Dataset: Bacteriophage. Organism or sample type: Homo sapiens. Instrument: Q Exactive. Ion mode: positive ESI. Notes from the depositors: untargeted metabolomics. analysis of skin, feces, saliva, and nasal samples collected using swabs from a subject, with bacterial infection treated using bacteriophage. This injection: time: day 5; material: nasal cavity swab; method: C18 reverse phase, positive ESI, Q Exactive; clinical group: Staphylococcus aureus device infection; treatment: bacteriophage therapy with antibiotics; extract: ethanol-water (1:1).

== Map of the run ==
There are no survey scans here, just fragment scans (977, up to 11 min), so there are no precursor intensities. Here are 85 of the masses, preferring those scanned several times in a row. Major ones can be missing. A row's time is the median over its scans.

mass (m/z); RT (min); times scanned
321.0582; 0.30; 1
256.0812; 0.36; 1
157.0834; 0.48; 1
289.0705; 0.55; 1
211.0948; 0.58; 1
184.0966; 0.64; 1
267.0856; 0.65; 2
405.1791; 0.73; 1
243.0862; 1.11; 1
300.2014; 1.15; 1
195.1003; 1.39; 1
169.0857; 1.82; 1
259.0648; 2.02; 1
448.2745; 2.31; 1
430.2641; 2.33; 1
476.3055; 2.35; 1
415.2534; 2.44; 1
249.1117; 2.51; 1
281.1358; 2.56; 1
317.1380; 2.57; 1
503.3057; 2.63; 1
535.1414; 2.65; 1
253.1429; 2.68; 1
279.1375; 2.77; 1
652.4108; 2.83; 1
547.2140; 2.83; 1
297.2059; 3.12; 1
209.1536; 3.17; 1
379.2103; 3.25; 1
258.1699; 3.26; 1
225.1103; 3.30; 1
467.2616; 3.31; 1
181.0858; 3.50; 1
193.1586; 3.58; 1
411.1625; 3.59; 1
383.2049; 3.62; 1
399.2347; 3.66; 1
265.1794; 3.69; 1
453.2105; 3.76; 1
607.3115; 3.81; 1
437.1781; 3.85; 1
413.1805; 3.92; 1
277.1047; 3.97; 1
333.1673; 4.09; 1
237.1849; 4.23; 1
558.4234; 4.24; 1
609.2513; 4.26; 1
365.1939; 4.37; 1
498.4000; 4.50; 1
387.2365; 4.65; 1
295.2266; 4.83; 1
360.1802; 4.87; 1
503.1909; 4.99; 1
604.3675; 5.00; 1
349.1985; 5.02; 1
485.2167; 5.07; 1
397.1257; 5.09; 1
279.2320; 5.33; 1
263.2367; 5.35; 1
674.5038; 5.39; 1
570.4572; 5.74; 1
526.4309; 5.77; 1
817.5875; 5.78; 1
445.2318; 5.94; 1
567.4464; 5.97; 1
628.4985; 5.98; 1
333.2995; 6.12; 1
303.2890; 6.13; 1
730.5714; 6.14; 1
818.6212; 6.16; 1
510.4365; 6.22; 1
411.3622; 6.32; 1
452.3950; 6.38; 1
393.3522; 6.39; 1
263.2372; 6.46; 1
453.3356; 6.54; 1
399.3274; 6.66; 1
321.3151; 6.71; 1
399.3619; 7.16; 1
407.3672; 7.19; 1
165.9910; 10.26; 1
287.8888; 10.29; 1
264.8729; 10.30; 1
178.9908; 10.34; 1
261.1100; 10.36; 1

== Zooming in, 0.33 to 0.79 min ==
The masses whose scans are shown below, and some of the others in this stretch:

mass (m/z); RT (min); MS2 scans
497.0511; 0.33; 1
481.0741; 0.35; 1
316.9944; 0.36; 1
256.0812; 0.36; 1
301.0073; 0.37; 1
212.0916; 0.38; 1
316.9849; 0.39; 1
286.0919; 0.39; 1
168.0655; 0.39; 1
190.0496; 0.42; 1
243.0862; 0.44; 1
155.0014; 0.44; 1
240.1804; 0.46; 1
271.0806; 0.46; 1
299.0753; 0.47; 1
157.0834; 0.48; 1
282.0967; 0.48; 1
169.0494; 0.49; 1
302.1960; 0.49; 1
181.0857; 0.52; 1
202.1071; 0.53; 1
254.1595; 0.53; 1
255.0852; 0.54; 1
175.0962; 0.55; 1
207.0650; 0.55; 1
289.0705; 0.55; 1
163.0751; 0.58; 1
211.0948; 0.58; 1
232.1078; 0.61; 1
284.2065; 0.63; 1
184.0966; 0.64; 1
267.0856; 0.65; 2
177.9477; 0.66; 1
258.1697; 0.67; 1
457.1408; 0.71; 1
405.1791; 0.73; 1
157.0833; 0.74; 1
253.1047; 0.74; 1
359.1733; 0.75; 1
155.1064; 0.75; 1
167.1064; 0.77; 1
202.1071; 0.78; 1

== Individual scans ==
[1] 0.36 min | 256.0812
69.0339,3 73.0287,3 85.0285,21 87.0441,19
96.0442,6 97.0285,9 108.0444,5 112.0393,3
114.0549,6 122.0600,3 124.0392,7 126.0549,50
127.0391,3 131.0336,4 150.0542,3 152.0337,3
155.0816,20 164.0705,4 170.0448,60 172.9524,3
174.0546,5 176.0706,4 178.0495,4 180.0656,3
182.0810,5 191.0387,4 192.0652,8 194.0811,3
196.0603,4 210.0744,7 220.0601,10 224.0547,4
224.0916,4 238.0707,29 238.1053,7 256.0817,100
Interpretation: Likely formula C11H13NO6 ([M+H]+, ion C11H14NO6+). (p = 0.75).
Annotated peaks:
  m/z 256.0817 precursor
  m/z 238.0707 C11H12NO5+ (H2O lost)
  m/z 224.0547 C10H10NO5+ (CH4O lost)
  m/z 220.0601 C11H10NO4+ (2 H2O lost)
  m/z 196.0603 C9H10NO4+ (C2H4O2 lost)
  m/z 194.0811 C10H12NO3+ (CH2O3 lost)
  m/z 192.0652 C10H10NO3+ (CH2O2 + H2O lost)
  m/z 182.0810 C9H12NO3+ (C2H2O3 lost)
  m/z 180.0656 C9H10NO3+ (C2H4O3 lost)
  m/z 178.0495 C9H8NO3+ (C2H6O3 lost)
  m/z 176.0706 C10H10NO2+ (CH4O4 lost)
  m/z 174.0546 C10H8NO2+
  m/z 170.0448 C7H8NO4+ (C4H6O2 lost)
  m/z 164.0705 C9H10NO2+ (C2H4O4 lost)
  m/z 152.0337 C7H6NO3+
  m/z 150.0542 C8H8NO2+
  m/z 131.0336 C5H7O4+
  m/z 127.0391 C6H7O3+
  m/z 126.0549 C6H8NO2+
  m/z 124.0392 C6H6NO2+
  m/z 122.0600 C7H8NO+
  m/z 114.0549 C5H8NO2+
  m/z 112.0393 C5H6NO2+
  m/z 108.0444 C6H6NO+
  m/z 97.0285 C5H5O2+
  m/z 96.0442 C5H6NO+
  m/z 87.0441 C4H7O2+
  m/z 85.0285 C4H5O2+
  m/z 73.0287 C3H5O2+
  m/z 69.0339 C4H5O+

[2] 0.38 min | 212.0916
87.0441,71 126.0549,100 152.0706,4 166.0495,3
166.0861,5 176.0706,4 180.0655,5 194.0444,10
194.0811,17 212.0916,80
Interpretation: Likely formula C10H13NO4 ([M+H]+, ion C10H14NO4+). (p = 0.90).
Annotated peaks:
  m/z 212.0916 precursor
  m/z 194.0811 C10H12NO3+ (H2O lost)
  m/z 180.0655 C9H10NO3+ (CH4O lost)
  m/z 176.0706 C10H10NO2+ (2 H2O lost)
  m/z 166.0861 C9H12NO2+ (CH2O2 lost)
  m/z 126.0549 C6H8NO2+ (C4H6O2 lost)
  m/z 87.0441 C4H7O2+
Possible structures for C10H13NO4 [M+H]+ (probability):
  4-(3-hydroxy-2-methyl-4-oxo-1-pyridinyl)butanoic acid, Cc1c(O)c(=O)ccn1CCCC(=O)O (0.12)
  4-[5-hydroxy-2-(hydroxymethyl)pyridin-1-ium-1-yl]butanoate, O=C([O-])CCC[n+]1cc(O)ccc1CO (0.04)
  none of these (0.84)

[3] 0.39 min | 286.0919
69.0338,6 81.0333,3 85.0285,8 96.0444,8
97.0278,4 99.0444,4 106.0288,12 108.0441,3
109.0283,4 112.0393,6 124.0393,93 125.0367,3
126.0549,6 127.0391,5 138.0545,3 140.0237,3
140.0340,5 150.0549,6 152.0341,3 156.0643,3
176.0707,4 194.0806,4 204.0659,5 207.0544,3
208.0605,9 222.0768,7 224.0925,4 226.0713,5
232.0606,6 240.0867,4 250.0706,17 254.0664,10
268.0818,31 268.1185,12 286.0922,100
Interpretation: The ion is C12H16NO7+. (p = 0.99).
Annotated peaks:
  m/z 286.0922 precursor
  m/z 268.0818 C12H14NO6+ (H2O lost)
  m/z 254.0664 C11H12NO6+ (CH4O lost)
  m/z 250.0706 C12H12NO5+ (2 H2O lost)
  m/z 240.0867 C11H14NO5+ (CH2O2 lost)
  m/z 232.0606 C12H10NO4+ (3 H2O lost)
  m/z 226.0713 C10H12NO5+ (C2H4O2 lost)
  m/z 222.0768 C11H12NO4+ (CH2O2 + H2O lost)
  m/z 208.0605 C10H10NO4+ (C2H6O3 lost)
  m/z 204.0659 C11H10NO3+
  m/z 194.0806 C10H12NO3+ (C2H4O4 lost)
  m/z 176.0707 C10H10NO2+
  m/z 150.0549 C8H8NO2+
  m/z 140.0340 C6H6NO3+
  m/z 127.0391 C6H7O3+
  m/z 126.0549 C6H8NO2+
  m/z 124.0393 C6H6NO2+
  m/z 112.0393 C5H6NO2+
  m/z 109.0283 C6H5O2+
  m/z 106.0288 C6H4NO+
  m/z 97.0278 C5H5O2+
  m/z 96.0444 C5H6NO+
  m/z 85.0285 C4H5O2+
  m/z 69.0338 C4H5O+
Possible structures for C12H15NO7 [M+H]+ (probability):
  O=CC(O)C(O)C(O)C(O)COC(=O)c1ccncc1 (0.12)
  Buchananine, O=C(OCC1OC(O)C(O)C(O)C1O)c1cccnc1 (0.03)
  none of these (0.85)

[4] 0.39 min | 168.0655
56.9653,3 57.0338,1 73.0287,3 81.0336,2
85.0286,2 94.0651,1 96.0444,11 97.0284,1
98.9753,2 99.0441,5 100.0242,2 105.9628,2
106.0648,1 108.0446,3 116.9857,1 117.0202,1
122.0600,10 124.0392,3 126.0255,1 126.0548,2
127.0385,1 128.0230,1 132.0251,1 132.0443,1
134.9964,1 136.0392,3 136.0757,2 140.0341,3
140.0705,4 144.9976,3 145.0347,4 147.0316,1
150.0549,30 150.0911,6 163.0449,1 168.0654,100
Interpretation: The ion is C8H10NO3+. (p = 0.98).
Annotated peaks:
  m/z 168.0654 precursor
  m/z 150.0549 C8H8NO2+ (H2O lost)
  m/z 140.0705 C7H10NO2+ (CO lost)
  m/z 140.0341 C6H6NO3+ (C2H4 lost)
  m/z 136.0392 C7H6NO2+ (CH4O lost)
  m/z 132.0443 C8H6NO+ (2 H2O lost)
  m/z 126.0548 C6H8NO2+ (C2H2O lost)
  m/z 124.0392 C6H6NO2+ (C2H4O lost)
  m/z 122.0600 C7H8NO+ (CH2O2 lost)
  m/z 108.0446 C6H6NO+ (C2H4O2 lost)
  m/z 106.0648 C7H8N+ (CH2O3 lost)
  m/z 99.0441 C5H7O2+ (C3H3NO lost)
  m/z 97.0284 C5H5O2+ (C3H5NO lost)
  m/z 96.0444 C5H6NO+ (C3H4O2 lost)
  m/z 94.0651 C6H8N+ (C2H2O3 lost)
  m/z 85.0286 C4H5O2+ (C4H5NO lost)
  m/z 81.0336 C5H5O+ (C3H5NO2 lost)
  m/z 73.0287 C3H5O2+ (C5H5NO lost)

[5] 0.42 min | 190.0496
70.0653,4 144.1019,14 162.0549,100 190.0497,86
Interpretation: Likely formula C10H7NO3 ([M+H]+, ion C10H8NO3+). (p = 1.00). Class: Quinolines and derivatives.
Annotated peaks:
  m/z 190.0497 precursor
  m/z 162.0549 C9H8NO2+ (CO lost)

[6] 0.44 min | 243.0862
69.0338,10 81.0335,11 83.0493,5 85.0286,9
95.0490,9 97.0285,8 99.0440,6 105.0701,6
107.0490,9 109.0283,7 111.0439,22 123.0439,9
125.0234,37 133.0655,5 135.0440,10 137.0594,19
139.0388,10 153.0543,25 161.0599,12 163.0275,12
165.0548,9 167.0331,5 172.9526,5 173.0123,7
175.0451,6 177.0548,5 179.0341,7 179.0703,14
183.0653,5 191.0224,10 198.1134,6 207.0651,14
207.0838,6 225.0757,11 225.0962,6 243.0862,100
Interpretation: The ion is C11H15O6+. (p = 0.99).
Annotated peaks:
  m/z 243.0862 precursor
  m/z 225.0757 C11H13O5+ (H2O lost)
  m/z 207.0651 C11H11O4+ (2 H2O lost)
  m/z 183.0653 C9H11O4+ (C2H4O2 lost)
  m/z 179.0703 C10H11O3+ (CH2O2 + H2O lost)
  m/z 179.0341 C9H7O4+
  m/z 177.0548 C10H9O3+
  m/z 167.0331 C8H7O4+ (C3H8O2 lost)
  m/z 165.0548 C9H9O3+ (C2H6O3 lost)
  m/z 161.0599 C10H9O2+
  m/z 153.0543 C8H9O3+ (C3H6O3 lost)
  m/z 139.0388 C7H7O3+
  m/z 137.0594 C8H9O2+
  m/z 135.0440 C8H7O2+
  m/z 133.0655 C9H9O+
  m/z 125.0234 C6H5O3+
  m/z 123.0439 C7H7O2+
  m/z 111.0439 C6H7O2+
  m/z 109.0283 C6H5O2+
  m/z 107.0490 C7H7O+
  m/z 105.0701 C8H9+
  m/z 99.0440 C5H7O2+
  m/z 97.0285 C5H5O2+
  m/z 95.0490 C6H7O+
  m/z 85.0286 C4H5O2+
  m/z 83.0493 C5H7O+
  m/z 81.0335 C5H5O+
  m/z 69.0338 C4H5O+

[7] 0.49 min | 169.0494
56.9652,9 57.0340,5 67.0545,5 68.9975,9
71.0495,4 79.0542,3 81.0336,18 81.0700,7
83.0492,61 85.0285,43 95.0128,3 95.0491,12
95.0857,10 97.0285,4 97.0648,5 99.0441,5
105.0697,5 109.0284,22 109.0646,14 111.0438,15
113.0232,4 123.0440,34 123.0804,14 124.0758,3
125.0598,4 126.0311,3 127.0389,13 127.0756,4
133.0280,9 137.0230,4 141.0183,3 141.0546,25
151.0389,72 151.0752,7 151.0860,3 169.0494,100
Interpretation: The ion is C8H9O4+. (p = 1.00).
Annotated peaks:
  m/z 169.0494 precursor
  m/z 151.0389 C8H7O3+ (H2O lost)
  m/z 141.0546 C7H9O3+ (CO lost)
  m/z 141.0183 C6H5O4+ (C2H4 lost)
  m/z 137.0230 C7H5O3+ (CH4O lost)
  m/z 133.0280 C8H5O2+ (2 H2O lost)
  m/z 127.0389 C6H7O3+ (C2H2O lost)
  m/z 125.0598 C7H9O2+ (CO2 lost)
  m/z 123.0440 C7H7O2+ (CH2O2 lost)
  m/z 113.0232 C5H5O3+ (C3H4O lost)
  m/z 111.0438 C6H7O2+ (C2H2O2 lost)
  m/z 109.0284 C6H5O2+ (C2H4O2 lost)
  m/z 99.0441 C5H7O2+ (C3H2O2 lost)
  m/z 97.0648 C6H9O+ (C2O3 lost)
  m/z 97.0285 C5H5O2+ (C3H4O2 lost)
  m/z 95.0491 C6H7O+ (C2H2O3 lost)
  m/z 85.0285 C4H5O2+ (C4H4O2 lost)
  m/z 83.0492 C5H7O+ (C3H2O3 lost)
  m/z 81.0700 C6H9+ (C2O4 lost)
  m/z 81.0336 C5H5O+ (C3H4O3 lost)
  m/z 79.0542 C6H7+ (C2H2O4 lost)
  m/z 71.0495 C4H7O+ (C4H2O3 lost)
  m/z 68.9975 C3HO2+
  m/z 67.0545 C5H7+
  m/z 57.0340 C3H5O+

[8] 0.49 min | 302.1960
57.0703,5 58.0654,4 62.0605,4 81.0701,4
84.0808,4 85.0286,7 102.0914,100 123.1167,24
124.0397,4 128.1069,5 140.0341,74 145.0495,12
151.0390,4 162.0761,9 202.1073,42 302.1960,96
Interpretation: The ion is C15H28NO5+. (p = 0.99).
Annotated peaks:
  m/z 302.1960 precursor
  m/z 202.1073 C9H16NO4+
  m/z 162.0761 C6H12NO4+
  m/z 151.0390 C8H7O3+
  m/z 145.0495 C6H9O4+
  m/z 140.0341 C6H6NO3+
  m/z 128.1069 C7H14NO+
  m/z 123.1167 C9H15+
  m/z 102.0914 C5H12NO+
  m/z 85.0286 C4H5O2+
  m/z 81.0701 C6H9+
  m/z 62.0605 C2H8NO+
  m/z 58.0654 C3H8N+
  m/z 57.0703 C4H9+
Possible structures for C15H27NO5 [M+H]+ (probability):
  CC1(C)CC(O)CC(C)(C)N1CCOC(=O)CCC(=O)O (0.17)
  CC1(C)CC(OC(=O)CCC(=O)O)CC(C)(C)N1CCO (0.05)
  none of these (0.78)

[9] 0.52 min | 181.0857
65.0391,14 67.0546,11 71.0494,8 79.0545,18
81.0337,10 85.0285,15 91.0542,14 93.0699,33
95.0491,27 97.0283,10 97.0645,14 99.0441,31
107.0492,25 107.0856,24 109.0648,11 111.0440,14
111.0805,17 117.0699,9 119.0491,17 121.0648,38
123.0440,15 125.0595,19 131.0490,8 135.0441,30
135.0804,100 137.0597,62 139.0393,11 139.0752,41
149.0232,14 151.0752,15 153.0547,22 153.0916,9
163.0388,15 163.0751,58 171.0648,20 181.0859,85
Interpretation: The ion is C10H13O3+. (p = 0.99).
Annotated peaks:
  m/z 181.0859 precursor
  m/z 163.0751 C10H11O2+ (H2O lost)
  m/z 153.0916 C9H13O2+ (CO lost)
  m/z 153.0547 C8H9O3+ (C2H4 lost)
  m/z 151.0752 C9H11O2+ (CH2O lost)
  m/z 139.0752 C8H11O2+ (C2H2O lost)
  m/z 139.0393 C7H7O3+ (C3H6 lost)
  m/z 137.0597 C8H9O2+ (C2H4O lost)
  m/z 135.0804 C9H11O+ (CH2O2 lost)
  m/z 135.0441 C8H7O2+ (C2H6O lost)
  m/z 131.0490 C9H7O+
  m/z 125.0595 C7H9O2+ (C3H4O lost)
  m/z 123.0440 C7H7O2+ (C3H6O lost)
  m/z 121.0648 C8H9O+ (C2H4O2 lost)
  m/z 119.0491 C8H7O+ (C2H6O2 lost)
  m/z 117.0699 C9H9+ (CH2O2 + H2O lost)
  m/z 111.0805 C7H11O+ (C3H2O2 lost)
  m/z 111.0440 C6H7O2+ (C4H6O lost)
  m/z 109.0648 C7H9O+ (C3H4O2 lost)
  m/z 107.0856 C8H11+ (C2H2O3 lost)
  m/z 107.0492 C7H7O+ (C3H6O2 lost)
  m/z 99.0441 C5H7O2+ (C5H6O lost)
  m/z 97.0645 C6H9O+ (C4H4O2 lost)
  m/z 97.0283 C5H5O2+ (C5H8O lost)
  m/z 95.0491 C6H7O+ (C4H6O2 lost)
  m/z 93.0699 C7H9+ (C3H4O3 lost)
  m/z 91.0542 C7H7+ (C3H6O3 lost)
  m/z 85.0285 C4H5O2+ (C6H8O lost)
  m/z 81.0337 C5H5O+
  m/z 79.0545 C6H7+
  m/z 71.0494 C4H7O+
  m/z 67.0546 C5H7+
  m/z 65.0391 C5H5+

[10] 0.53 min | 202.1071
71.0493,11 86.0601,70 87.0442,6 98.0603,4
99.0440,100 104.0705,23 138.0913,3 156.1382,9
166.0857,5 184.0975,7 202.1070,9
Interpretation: The ion is C9H16NO4+. (p = 1.00).
Annotated peaks:
  m/z 202.1070 precursor
  m/z 184.0975 C9H14NO3+ (H2O lost)
  m/z 166.0857 C9H12NO2+ (2 H2O lost)
  m/z 104.0705 C4H10NO2+ (C5H6O2 lost)
  m/z 99.0440 C5H7O2+
  m/z 98.0603 C5H8NO+
  m/z 87.0442 C4H7O2+
  m/z 86.0601 C4H8NO+
  m/z 71.0493 C4H7O+

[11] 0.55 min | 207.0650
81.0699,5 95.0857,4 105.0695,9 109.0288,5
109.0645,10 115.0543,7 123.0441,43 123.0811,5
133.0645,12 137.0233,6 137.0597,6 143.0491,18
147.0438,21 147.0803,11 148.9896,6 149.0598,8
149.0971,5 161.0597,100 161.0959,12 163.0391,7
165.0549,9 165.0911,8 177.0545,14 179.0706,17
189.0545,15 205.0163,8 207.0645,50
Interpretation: The ion is C11H11O4+. (p = 1.00).
Annotated peaks:
  m/z 207.0645 precursor
  m/z 189.0545 C11H9O3+ (H2O lost)
  m/z 179.0706 C10H11O3+ (CO lost)
  m/z 177.0545 C10H9O3+ (CH2O lost)
  m/z 165.0549 C9H9O3+ (C2H2O lost)
  m/z 163.0391 C9H7O3+ (C2H4O lost)
  m/z 161.0597 C10H9O2+ (CH2O2 lost)
  m/z 149.0598 C9H9O2+ (C2H2O2 lost)
  m/z 147.0438 C9H7O2+ (C2H4O2 lost)
  m/z 143.0491 C10H7O+ (CH2O2 + H2O lost)
  m/z 137.0597 C8H9O2+ (C3H2O2 lost)
  m/z 137.0233 C7H5O3+ (C4H6O lost)
  m/z 133.0645 C9H9O+ (C2H2O3 lost)
  m/z 123.0811 C8H11O+ (C3O3 lost)
  m/z 123.0441 C7H7O2+ (C4H4O2 lost)
  m/z 115.0543 C9H7+ (C2H4O4 lost)
  m/z 109.0645 C7H9O+ (C4H2O3 lost)
  m/z 109.0288 C6H5O2+ (C5H6O2 lost)
  m/z 105.0695 C8H9+

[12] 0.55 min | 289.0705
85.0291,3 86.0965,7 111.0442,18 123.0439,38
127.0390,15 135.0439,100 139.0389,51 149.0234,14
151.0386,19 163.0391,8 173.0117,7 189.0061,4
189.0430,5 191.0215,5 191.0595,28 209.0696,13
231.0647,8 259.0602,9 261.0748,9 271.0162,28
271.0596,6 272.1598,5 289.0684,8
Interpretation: Likely formula C15H12O6 ([M+H]+, ion C15H13O6+). (p = 0.94).
Annotated peaks:
  m/z 289.0684 precursor
  m/z 271.0596 C15H11O5+ (H2O lost)
  m/z 261.0748 C14H13O5+ (CO lost)
  m/z 259.0602 C14H11O5+ (CH2O lost)
  m/z 231.0647 C13H11O4+ (C2H2O2 lost)
  m/z 163.0391 C9H7O3+
  m/z 151.0386 C8H7O3+
  m/z 149.0234 C8H5O3+
  m/z 139.0389 C7H7O3+
  m/z 135.0439 C8H7O2+
  m/z 127.0390 C6H7O3+
  m/z 123.0439 C7H7O2+
  m/z 111.0442 C6H7O2+
Possible structures for C15H12O6 [M+H]+ (probability):
  2-(3,4-dihydroxyphenyl)-2H-chromene-3,5,7-triol, OC1=Cc2c(O)cc(O)cc2OC1c1ccc(O)c(O)c1 (0.12)
  Oc1ccc2c(c1)OC1c3c(O)cc(O)cc3OC2C1O (0.06)
  2-(2,6-dihydroxyphenyl)-5,7-dihydroxy-4H-chromen-3-one, O=C1Cc2c(O)cc(O)cc2OC1c1c(O)cccc1O (0.05)
  none of these (0.77)

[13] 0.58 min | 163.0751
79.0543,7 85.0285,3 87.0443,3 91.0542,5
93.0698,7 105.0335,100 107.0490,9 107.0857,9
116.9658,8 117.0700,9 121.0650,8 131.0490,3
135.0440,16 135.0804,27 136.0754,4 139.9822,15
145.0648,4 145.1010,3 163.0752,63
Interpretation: The ion is C10H11O2+. (p = 1.00).
Annotated peaks:
  m/z 163.0752 precursor
  m/z 145.0648 C10H9O+ (H2O lost)
  m/z 135.0804 C9H11O+ (CO lost)
  m/z 135.0440 C8H7O2+ (C2H4 lost)
  m/z 121.0650 C8H9O+ (C2H2O lost)
  m/z 117.0700 C9H9+ (CH2O2 lost)
  m/z 107.0857 C8H11+ (C2O2 lost)
  m/z 107.0490 C7H7O+ (C3H4O lost)
  m/z 105.0335 C7H5O+ (C3H6O lost)
  m/z 93.0698 C7H9+ (C3H2O2 lost)
  m/z 91.0542 C7H7+ (C3H4O2 lost)
  m/z 79.0543 C6H7+ (C4H4O2 lost)

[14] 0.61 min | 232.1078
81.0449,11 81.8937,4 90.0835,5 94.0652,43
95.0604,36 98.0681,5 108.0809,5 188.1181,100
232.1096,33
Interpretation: The ion is C12H14N3O2+. (p = 0.99).
Annotated peaks:
  m/z 232.1096 precursor
  m/z 188.1181 C11H14N3+ (CO2 lost)
  m/z 108.0809 C7H10N+
  m/z 95.0604 C5H7N2+
  m/z 94.0652 C6H8N+
  m/z 81.0449 C4H5N2+

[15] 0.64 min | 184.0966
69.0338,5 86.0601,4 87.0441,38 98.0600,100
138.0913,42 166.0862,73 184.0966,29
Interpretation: The ion is C9H14NO3+. (p = 1.00).
Annotated peaks:
  m/z 184.0966 precursor
  m/z 166.0862 C9H12NO2+ (H2O lost)
  m/z 138.0913 C8H12NO+ (CH2O2 lost)
  m/z 98.0600 C5H8NO+ (C4H6O2 lost)
  m/z 87.0441 C4H7O2+ (C5H7NO lost)
  m/z 86.0601 C4H8NO+ (C5H6O2 lost)
  m/z 69.0338 C4H5O+
Possible structures (probability):
  4-(4-oxopentanoylamino)butanoic acid, CC(=O)CCC(=O)NCCCC(=O)O as [M+H-H2O]+ (0.31)
  4-(pent-4-ynoylamino)butanoic acid, C#CCCC(=O)NCCCC(=O)O as [M+H]+ (0.06)
  none of these (0.63)

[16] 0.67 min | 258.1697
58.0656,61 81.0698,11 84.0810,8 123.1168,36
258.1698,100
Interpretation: Likely formula C13H23NO4 ([M+H]+, ion C13H24NO4+). (p = 0.99).
Annotated peaks:
  m/z 258.1698 precursor
  m/z 123.1168 C9H15+
  m/z 84.0810 C5H10N+
  m/z 81.0698 C6H9+
  m/z 58.0656 C3H8N+
Possible structures for C13H23NO4 [M+H]+ (probability):
  4-oxo-4-(2,2,6,6-tetramethylpiperidin-4-yl)oxybutanoic acid, CC1(C)CC(OC(=O)CCC(=O)O)CC(C)(C)N1 (0.39)
  COC(=O)CC(=O)OC1CC(C)(C)NC(C)(C)C1 (0.07)
  none of these (0.54)

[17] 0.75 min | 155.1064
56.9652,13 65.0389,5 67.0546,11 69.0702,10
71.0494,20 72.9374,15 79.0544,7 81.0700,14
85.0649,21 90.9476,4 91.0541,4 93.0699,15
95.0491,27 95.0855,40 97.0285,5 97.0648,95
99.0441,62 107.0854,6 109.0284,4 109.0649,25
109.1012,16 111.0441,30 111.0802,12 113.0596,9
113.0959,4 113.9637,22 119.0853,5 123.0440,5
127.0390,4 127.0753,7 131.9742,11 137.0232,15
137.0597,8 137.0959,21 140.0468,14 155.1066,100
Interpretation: Likely formula C9H14O2 ([M+H]+, ion C9H15O2+). (p = 0.85).
Annotated peaks:
  m/z 155.1066 precursor
  m/z 137.0959 C9H13O+ (H2O lost)
  m/z 127.0753 C7H11O2+ (C2H4 lost)
  m/z 119.0853 C9H11+ (2 H2O lost)
  m/z 113.0959 C7H13O+ (C2H2O lost)
  m/z 113.0596 C6H9O2+ (C3H6 lost)
  m/z 111.0802 C7H11O+ (C2H4O lost)
  m/z 111.0441 C6H7O2+ (C3H8 lost)
  m/z 109.1012 C8H13+ (CH2O2 lost)
  m/z 109.0649 C7H9O+ (C2H6O lost)
  m/z 107.0854 C8H11+ (CH4O2 lost)
  m/z 99.0441 C5H7O2+ (C4H8 lost)
  m/z 97.0648 C6H9O+ (C3H6O lost)
  m/z 97.0285 C5H5O2+ (C4H10 lost)
  m/z 95.0855 C7H11+ (C2H4O2 lost)
  m/z 95.0491 C6H7O+ (C3H8O lost)
  m/z 93.0699 C7H9+ (C2H6O2 lost)
  m/z 91.0541 C7H7+
  m/z 85.0649 C5H9O+ (C4H6O lost)
  m/z 81.0700 C6H9+ (C3H6O2 lost)
  m/z 79.0544 C6H7+ (C3H8O2 lost)
  m/z 71.0494 C4H7O+ (C5H8O lost)
  m/z 69.0702 C5H9+ (C4H6O2 lost)
  m/z 67.0546 C5H7+ (C4H8O2 lost)
  m/z 65.0389 C5H5+ (C4H10O2 lost)

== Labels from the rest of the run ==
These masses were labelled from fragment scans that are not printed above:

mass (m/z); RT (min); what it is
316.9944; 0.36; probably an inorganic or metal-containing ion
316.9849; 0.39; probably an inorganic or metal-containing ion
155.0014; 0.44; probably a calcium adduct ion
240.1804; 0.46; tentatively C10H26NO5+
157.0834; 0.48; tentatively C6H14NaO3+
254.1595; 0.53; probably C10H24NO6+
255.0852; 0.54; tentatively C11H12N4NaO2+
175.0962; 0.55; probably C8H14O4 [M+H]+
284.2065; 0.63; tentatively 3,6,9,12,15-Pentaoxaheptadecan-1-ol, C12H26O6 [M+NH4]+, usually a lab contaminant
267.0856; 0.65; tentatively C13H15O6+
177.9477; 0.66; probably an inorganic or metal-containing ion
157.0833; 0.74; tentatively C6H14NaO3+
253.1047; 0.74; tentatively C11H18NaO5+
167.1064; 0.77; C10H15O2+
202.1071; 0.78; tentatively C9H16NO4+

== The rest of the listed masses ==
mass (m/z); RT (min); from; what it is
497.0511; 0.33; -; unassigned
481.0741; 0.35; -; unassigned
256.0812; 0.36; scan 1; probably C11H13NO6 [M+H]+
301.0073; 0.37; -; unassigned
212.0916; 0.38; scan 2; probably C10H13NO4 [M+H]+
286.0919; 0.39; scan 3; C12H16NO7+
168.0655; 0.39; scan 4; C8H10NO3+
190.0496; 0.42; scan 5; probably C10H7NO3 [M+H]+
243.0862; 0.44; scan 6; C11H15O6+
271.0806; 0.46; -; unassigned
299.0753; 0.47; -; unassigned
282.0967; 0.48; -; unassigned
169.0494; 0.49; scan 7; C8H9O4+
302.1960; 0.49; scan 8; C15H28NO5+
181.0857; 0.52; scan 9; C10H13O3+
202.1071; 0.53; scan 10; C9H16NO4+
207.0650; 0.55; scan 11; C11H11O4+
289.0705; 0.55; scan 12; probably C15H12O6 [M+H]+
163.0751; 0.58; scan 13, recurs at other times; C10H11O2+ (perhaps background, or a peak's tail)
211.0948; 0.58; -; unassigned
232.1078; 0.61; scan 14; C12H14N3O2+
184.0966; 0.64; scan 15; C9H14NO3+
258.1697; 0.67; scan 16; probably C13H23NO4 [M+H]+
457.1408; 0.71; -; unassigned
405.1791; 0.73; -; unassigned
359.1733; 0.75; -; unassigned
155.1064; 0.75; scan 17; probably C9H14O2 [M+H]+